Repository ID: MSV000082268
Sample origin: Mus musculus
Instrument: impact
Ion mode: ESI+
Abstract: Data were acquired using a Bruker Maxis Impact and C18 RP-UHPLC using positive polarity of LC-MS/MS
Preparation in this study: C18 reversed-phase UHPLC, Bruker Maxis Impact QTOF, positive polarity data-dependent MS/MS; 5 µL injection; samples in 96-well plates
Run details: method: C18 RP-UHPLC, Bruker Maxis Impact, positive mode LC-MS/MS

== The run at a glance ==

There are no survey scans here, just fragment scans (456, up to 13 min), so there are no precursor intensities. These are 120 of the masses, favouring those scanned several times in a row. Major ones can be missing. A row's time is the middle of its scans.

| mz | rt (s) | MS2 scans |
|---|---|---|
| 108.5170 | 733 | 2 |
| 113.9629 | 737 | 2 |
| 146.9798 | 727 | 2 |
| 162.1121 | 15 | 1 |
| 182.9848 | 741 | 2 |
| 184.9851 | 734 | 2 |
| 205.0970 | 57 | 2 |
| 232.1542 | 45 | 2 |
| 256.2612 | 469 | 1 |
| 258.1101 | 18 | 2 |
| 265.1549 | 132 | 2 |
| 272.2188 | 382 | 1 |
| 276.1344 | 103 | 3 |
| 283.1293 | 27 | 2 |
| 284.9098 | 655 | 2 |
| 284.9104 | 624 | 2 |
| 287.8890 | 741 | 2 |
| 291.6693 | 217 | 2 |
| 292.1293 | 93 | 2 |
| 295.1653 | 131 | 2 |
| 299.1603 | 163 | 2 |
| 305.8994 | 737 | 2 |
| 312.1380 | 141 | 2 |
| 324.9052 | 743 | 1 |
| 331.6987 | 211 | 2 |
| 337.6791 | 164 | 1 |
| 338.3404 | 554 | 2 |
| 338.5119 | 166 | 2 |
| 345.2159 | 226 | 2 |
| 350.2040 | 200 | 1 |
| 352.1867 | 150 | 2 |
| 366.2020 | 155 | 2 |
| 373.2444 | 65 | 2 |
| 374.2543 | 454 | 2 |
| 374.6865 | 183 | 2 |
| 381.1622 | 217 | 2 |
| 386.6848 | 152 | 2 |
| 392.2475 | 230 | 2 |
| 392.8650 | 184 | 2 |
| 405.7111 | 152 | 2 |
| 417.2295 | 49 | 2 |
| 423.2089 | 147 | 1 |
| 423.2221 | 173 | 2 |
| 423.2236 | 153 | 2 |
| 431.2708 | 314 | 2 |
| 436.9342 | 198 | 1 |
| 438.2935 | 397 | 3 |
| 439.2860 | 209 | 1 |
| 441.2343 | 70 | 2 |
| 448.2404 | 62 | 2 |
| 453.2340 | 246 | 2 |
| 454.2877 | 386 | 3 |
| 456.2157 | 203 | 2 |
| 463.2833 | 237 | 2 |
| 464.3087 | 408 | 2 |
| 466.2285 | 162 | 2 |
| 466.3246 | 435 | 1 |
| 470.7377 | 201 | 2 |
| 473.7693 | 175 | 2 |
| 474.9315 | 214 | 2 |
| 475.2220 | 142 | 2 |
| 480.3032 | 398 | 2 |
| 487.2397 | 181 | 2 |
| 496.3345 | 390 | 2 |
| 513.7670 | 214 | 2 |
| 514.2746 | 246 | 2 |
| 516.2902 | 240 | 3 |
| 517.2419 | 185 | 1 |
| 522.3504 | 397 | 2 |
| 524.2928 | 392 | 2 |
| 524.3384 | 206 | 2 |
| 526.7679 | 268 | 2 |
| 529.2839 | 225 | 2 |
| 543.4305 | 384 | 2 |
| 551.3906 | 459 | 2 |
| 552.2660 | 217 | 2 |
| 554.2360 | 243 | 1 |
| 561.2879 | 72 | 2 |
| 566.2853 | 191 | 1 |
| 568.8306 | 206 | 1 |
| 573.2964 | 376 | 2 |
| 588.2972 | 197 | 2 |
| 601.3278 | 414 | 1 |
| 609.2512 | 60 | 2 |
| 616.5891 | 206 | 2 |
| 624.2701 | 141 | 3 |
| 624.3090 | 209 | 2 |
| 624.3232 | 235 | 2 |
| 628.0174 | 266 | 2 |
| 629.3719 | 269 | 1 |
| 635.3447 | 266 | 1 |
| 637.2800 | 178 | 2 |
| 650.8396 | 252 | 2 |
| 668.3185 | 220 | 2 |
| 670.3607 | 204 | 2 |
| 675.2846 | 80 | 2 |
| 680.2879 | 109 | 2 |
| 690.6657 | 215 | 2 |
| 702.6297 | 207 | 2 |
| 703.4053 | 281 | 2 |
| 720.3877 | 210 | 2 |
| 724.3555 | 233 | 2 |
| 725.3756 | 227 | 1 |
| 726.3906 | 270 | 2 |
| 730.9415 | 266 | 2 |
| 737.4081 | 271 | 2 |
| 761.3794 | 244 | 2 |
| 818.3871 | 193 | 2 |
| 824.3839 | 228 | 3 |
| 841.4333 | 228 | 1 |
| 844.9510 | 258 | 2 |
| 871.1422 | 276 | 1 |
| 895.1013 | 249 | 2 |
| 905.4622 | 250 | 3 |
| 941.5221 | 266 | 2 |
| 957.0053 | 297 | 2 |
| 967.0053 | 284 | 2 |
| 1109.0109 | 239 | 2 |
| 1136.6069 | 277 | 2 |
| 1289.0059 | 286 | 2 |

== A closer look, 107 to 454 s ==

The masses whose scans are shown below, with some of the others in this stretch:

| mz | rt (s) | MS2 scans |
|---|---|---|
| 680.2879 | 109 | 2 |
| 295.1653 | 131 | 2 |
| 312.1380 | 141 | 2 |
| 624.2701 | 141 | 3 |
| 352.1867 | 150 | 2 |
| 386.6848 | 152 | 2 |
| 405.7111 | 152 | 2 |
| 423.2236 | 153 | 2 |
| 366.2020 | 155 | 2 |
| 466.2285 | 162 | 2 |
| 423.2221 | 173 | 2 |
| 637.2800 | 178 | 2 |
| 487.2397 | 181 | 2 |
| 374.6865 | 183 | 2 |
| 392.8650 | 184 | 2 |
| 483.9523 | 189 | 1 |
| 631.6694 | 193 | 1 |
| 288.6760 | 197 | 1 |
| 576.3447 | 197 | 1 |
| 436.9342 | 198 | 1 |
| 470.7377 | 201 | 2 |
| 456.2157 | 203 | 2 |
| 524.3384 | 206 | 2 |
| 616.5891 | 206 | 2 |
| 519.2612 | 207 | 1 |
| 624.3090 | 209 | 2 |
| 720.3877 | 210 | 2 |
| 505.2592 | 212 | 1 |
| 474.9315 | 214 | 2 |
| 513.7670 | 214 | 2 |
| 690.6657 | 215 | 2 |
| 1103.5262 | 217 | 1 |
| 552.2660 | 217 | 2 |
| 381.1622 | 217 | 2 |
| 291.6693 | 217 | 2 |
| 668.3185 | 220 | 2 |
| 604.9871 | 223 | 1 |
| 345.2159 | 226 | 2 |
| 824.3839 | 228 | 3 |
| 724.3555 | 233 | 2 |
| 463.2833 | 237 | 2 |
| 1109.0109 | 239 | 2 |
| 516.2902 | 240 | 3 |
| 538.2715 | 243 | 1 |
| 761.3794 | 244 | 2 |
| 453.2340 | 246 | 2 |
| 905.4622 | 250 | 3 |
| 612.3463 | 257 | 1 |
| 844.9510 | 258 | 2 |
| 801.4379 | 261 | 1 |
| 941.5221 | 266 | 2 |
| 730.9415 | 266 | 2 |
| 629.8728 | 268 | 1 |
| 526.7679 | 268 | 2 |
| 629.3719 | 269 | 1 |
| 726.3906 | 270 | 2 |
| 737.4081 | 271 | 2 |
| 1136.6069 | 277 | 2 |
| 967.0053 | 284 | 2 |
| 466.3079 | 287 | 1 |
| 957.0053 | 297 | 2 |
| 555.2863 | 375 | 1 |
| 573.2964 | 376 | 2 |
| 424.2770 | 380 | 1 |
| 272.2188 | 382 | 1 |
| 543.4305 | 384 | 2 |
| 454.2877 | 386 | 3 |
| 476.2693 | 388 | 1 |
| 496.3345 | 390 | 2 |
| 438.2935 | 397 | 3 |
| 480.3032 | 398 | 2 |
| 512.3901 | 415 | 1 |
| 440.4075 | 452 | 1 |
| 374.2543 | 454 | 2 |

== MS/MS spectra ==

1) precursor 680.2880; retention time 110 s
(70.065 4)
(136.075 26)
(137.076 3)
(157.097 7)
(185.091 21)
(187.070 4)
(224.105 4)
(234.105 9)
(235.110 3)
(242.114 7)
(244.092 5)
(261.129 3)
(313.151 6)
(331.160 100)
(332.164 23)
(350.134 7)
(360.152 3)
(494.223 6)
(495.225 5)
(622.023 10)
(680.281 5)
Best ion formula, uncertain: C29H42N7O12+.
Annotated peaks:
  136.075 = C8H10NO+
  157.097 = C7H13N2O2+
  185.091 = C8H13N2O3+
  187.070 = C7H11N2O4+
  680.281 = precursor

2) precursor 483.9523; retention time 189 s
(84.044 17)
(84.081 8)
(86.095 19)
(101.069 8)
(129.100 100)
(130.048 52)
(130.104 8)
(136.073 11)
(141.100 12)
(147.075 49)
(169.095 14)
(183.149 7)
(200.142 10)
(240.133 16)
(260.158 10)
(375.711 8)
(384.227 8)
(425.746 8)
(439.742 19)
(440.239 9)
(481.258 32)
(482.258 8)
By mass alone: 147.075 C5H11N2O3+, 86.095 C5H12N+, 84.081 C5H10N+. No formula scored well. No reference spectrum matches.

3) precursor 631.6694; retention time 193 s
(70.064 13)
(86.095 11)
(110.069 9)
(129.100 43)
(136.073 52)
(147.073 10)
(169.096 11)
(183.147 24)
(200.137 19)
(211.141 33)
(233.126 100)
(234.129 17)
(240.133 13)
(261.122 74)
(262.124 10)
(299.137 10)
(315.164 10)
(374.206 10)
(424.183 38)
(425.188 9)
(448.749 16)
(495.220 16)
By mass alone: 86.095 C5H12N+, 70.064 C4H8N+. No formula scored well. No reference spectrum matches.

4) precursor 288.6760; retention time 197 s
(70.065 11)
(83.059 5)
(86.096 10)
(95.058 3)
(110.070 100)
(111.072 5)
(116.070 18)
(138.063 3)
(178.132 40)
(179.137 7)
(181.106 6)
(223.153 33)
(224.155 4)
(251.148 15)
By mass alone: 86.096 C5H12N+, 70.065 C4H8N+. No formula scored well. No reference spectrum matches.

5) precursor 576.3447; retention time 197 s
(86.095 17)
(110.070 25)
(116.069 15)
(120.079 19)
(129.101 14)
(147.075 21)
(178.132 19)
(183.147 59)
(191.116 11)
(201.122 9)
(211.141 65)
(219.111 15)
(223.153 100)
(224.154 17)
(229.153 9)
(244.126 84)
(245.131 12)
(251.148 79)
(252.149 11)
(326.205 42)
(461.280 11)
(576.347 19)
By mass alone: 116.069 C5H10NO2+, 86.095 C5H12N+. No formula scored well. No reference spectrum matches.

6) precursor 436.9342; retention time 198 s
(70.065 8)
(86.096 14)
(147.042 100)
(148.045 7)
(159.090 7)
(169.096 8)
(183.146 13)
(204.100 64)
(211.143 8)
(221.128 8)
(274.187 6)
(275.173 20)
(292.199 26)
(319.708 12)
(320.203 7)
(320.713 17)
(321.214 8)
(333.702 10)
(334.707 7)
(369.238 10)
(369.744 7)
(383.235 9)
By mass alone: 86.096 C5H12N+, 70.065 C4H8N+. No formula scored well. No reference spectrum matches.

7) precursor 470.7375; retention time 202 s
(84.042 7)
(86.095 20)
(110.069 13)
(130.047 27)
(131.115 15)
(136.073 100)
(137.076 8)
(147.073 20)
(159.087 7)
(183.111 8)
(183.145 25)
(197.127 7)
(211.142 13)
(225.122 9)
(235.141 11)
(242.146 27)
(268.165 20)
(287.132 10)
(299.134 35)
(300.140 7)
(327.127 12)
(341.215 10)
By mass alone: 86.095 C5H12N+. No formula scored well. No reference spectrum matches.

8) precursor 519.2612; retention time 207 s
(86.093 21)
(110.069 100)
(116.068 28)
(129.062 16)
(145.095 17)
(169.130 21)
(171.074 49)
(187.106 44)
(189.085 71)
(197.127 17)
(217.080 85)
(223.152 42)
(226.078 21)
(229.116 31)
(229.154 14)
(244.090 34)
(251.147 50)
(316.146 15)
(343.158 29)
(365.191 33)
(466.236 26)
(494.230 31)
No formula scored well. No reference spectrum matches.

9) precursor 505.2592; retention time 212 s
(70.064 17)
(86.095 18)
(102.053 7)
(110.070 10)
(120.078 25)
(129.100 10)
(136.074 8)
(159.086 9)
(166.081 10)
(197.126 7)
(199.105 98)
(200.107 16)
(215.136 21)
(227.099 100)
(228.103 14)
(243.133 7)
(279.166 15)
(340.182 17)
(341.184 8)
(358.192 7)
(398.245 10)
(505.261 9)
By mass alone: 102.053 C4H8NO2+, 86.095 C5H12N+, 70.064 C4H8N+. No formula scored well. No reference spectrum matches.

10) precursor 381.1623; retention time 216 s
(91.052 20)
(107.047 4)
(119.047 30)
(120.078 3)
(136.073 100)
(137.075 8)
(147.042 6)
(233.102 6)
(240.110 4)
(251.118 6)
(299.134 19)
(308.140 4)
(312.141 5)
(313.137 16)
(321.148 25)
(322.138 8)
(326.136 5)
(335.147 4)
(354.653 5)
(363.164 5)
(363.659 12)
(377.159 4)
Best ion formula, uncertain: C18H25N2O7+.
Annotated peaks:
  233.102 = C10H17O6+
  251.118 = C16H15N2O+
  312.141 = C15H22NO6+ (C3H3NO lost)
  313.137 = C14H21N2O6+ (C4H4O lost)

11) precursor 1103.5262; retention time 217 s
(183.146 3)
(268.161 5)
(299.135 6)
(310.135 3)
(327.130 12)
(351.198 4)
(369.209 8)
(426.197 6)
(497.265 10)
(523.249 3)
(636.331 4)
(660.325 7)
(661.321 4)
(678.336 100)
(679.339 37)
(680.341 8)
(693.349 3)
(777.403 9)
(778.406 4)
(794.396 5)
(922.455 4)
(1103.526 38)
Best ion formula, uncertain: C54H75N10O15+.

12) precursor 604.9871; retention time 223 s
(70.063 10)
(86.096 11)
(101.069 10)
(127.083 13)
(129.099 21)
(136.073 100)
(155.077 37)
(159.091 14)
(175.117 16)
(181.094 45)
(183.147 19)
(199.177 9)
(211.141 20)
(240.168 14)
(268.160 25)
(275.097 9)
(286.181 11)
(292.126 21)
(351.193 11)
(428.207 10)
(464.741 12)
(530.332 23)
By mass alone: 101.069 C4H9N2O+, 86.096 C5H12N+, 70.063 C4H8N+. No formula scored well. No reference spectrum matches.

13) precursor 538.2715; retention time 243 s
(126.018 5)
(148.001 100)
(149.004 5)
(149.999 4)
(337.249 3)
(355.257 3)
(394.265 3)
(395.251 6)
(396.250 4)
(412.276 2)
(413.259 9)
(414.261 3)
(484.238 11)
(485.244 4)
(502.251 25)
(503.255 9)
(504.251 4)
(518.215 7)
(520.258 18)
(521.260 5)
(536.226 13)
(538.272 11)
Precursor loses H2O to 520.258, 2 H2O to 502.251, 3 H2O to 484.238. No formula scored well. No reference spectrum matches.

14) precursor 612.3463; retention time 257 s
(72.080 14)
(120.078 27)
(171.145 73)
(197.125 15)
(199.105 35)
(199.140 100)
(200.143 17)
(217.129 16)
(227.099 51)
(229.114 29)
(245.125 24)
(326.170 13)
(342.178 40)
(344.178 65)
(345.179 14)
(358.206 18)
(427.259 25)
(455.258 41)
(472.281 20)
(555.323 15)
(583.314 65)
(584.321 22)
By mass alone: 72.080 C4H10N+. No formula scored well. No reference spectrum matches.

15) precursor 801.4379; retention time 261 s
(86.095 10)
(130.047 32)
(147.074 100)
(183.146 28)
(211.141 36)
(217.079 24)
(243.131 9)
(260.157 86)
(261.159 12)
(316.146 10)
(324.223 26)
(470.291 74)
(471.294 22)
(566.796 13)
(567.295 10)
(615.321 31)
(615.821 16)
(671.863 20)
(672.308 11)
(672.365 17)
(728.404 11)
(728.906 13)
By mass alone: 86.095 C5H12N+. No formula scored well. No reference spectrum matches.

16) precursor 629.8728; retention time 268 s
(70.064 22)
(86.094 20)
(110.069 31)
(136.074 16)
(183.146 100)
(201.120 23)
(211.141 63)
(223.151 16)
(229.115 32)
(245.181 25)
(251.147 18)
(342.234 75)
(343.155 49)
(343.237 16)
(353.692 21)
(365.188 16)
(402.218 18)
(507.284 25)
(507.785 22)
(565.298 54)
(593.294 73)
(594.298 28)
By mass alone: 70.064 C4H8N+. No formula scored well. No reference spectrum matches.

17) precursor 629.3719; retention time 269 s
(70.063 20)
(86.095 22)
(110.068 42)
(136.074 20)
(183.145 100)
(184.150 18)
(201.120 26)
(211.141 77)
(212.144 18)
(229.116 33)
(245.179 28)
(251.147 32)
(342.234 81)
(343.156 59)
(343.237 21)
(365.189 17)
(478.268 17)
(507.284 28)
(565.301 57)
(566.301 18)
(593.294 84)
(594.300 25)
By mass alone: 86.095 C5H12N+. No formula scored well. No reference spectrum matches.

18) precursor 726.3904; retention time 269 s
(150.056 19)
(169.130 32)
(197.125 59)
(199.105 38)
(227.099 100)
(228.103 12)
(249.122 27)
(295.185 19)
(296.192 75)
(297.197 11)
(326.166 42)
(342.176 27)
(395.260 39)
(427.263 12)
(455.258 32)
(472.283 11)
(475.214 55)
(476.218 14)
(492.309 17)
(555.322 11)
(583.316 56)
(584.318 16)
No formula scored well. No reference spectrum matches.

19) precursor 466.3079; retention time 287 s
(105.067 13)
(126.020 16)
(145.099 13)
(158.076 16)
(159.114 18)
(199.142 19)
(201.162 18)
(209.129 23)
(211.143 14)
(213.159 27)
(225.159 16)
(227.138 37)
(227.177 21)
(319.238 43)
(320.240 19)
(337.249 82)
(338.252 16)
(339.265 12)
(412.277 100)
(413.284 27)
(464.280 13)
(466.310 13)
Precursor loses 3 H2O to 412.277. Tentative formulas, best first: C25H44N3O3S+ 0.10. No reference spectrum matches.

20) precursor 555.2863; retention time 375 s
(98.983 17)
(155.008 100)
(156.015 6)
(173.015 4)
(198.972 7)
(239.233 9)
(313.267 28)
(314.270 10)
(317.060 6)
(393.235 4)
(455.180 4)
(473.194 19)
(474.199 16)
Best ion formula, uncertain: C25H48O11P+. Some main peaks are unassigned, so the spectrum may be mixed.

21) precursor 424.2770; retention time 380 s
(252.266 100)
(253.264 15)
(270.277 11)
Tentatively the lipid LPE O-15:1 (C20H42NO6P, [M+H]+).
Annotated peaks:
  252.266 = C17H34N+
  270.277 = C17H36NO+

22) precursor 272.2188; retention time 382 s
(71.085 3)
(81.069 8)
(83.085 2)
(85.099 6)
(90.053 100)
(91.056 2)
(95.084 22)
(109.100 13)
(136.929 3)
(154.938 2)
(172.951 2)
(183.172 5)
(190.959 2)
Best ion formula, uncertain: C15H30NO3+. A better scan would help confirm this.
Annotated peaks:
  81.069 = C6H9+
  85.099 = C6H13+
  90.053 = C3H8NO2+
  95.084 = C7H11+
  109.100 = C8H13+
  183.172 = C12H23O+ (C3H7NO2 lost)
Ranked candidates for C15H29NO3 [M+H]+:
  0.22 2-(dodecanoylamino)propanoic acid, CCCCCCCCCCCC(=O)NC(C)C(=O)O
  0.09 N-Dodecanoyl-N-methylglycine, CCCCCCCCCCCC(=O)N(C)CC(=O)O
  0.69 other

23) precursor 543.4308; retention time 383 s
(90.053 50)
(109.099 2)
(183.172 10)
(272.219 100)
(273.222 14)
Best ion formula, uncertain: C30H59N2O6+. A better scan would help confirm this.
Annotated peaks:
  90.053 = C3H8NO2+
  272.219 = C15H30NO3+

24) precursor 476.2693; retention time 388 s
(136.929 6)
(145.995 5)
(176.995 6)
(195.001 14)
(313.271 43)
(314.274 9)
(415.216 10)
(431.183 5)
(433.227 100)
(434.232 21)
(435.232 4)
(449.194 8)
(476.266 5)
Tentatively the lipid LPE 16:0 (C21H44NO7P, [M+Na]+).
Annotated peaks:
  195.001 = C3H9NaO6P+
  313.271 = C19H37O3+
  433.227 = C19H39NaO7P+ (C2H5N lost)

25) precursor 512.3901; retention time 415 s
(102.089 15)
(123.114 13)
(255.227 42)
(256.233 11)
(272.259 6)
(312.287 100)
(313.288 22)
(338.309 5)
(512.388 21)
Best ion formula, uncertain: C29H54NO6+. A better scan would help confirm this.
Annotated peaks:
  102.089 = C5H12NO+
  272.259 = C16H34NO2+
  312.287 = C19H38NO2+
  512.388 = precursor
Ranked candidates for C29H53NO6 [M+H]+:
  0.11 CCCCCCCCCCCCCC(=O)OCCN1C(C)(C)CC(OC(=O)CCC(=O)O)CC1(C)C (in silico)
  0.89 other

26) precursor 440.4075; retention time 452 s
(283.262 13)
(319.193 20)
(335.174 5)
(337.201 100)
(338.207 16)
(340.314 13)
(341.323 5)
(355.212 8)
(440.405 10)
Best ion formula, uncertain: C27H54NO3+. A better scan would help confirm this. Some main peaks are unassigned, so the spectrum may be mixed.

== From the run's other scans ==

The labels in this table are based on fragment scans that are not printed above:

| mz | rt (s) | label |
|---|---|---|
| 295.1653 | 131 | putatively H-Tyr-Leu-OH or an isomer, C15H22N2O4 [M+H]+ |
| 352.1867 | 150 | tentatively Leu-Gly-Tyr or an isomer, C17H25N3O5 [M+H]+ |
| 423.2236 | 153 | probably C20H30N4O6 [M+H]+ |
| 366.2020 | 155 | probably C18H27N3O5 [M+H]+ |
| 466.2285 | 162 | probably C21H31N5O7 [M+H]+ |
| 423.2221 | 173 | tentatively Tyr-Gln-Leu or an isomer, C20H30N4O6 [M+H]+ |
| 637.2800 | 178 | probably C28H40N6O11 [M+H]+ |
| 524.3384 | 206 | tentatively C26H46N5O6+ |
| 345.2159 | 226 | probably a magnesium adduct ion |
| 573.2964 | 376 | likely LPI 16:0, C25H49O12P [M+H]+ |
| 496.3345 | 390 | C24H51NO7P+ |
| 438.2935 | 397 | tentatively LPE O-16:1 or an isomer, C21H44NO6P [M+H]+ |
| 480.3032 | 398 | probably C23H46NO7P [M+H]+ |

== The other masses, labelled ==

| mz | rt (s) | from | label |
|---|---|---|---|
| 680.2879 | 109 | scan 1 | tentatively C29H42N7O12+ |
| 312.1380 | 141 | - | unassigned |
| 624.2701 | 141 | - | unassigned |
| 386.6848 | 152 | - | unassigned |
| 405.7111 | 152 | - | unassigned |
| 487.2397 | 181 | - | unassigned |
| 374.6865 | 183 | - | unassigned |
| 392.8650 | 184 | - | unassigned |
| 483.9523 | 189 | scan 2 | unassigned |
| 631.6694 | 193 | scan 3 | unassigned |
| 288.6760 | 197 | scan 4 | unassigned |
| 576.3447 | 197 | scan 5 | unassigned |
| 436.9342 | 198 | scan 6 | unassigned |
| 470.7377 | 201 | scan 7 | unassigned |
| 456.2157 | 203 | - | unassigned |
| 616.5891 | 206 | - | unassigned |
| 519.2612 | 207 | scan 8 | unassigned |
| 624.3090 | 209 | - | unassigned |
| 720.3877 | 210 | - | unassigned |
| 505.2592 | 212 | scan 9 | unassigned |
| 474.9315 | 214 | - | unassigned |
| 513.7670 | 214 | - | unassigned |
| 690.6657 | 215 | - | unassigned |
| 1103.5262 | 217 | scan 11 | tentatively C54H75N10O15+ |
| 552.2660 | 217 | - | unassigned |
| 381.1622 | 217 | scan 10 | tentatively C18H25N2O7+ |
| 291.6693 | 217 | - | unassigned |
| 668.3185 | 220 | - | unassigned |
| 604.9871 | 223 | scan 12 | unassigned |
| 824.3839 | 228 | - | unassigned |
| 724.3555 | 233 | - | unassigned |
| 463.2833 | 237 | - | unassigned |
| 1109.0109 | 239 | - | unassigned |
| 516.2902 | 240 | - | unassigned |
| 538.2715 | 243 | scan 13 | unassigned |
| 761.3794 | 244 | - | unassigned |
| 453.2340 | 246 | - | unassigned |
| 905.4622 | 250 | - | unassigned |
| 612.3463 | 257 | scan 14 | unassigned |
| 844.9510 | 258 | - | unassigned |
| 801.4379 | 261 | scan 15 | unassigned |
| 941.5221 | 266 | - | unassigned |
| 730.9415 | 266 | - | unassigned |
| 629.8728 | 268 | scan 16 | unassigned |
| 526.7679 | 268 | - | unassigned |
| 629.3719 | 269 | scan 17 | unassigned |
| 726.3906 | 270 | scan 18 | unassigned |
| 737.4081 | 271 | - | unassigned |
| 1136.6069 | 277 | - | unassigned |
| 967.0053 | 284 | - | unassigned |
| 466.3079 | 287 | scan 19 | unassigned |
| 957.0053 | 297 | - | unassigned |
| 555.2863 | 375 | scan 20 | tentatively C25H48O11P+ (the spectrum may be mixed) |
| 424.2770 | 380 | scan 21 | tentatively LPE O-15:1, C20H42NO6P [M+H]+ |
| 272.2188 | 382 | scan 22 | tentatively C15H30NO3+ |
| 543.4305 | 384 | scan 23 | tentatively C30H59N2O6+ |
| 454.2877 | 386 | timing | probably [M+H]+ of the molecule that gives 476.2693 (tentatively LPE 16:0) |
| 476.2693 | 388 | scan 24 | tentatively LPE 16:0, C21H44NO7P [M+Na]+ |
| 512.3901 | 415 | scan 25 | tentatively C29H54NO6+ |
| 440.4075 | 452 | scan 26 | tentatively C27H54NO3+ (the spectrum may be mixed) |
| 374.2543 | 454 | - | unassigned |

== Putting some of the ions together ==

- At 388 s, 2 masses probably come from one molecule, tentatively LPE 16:0 (C21H44NO7P): 476.2693 [M+Na]+ and 454.2877 [M+H]+.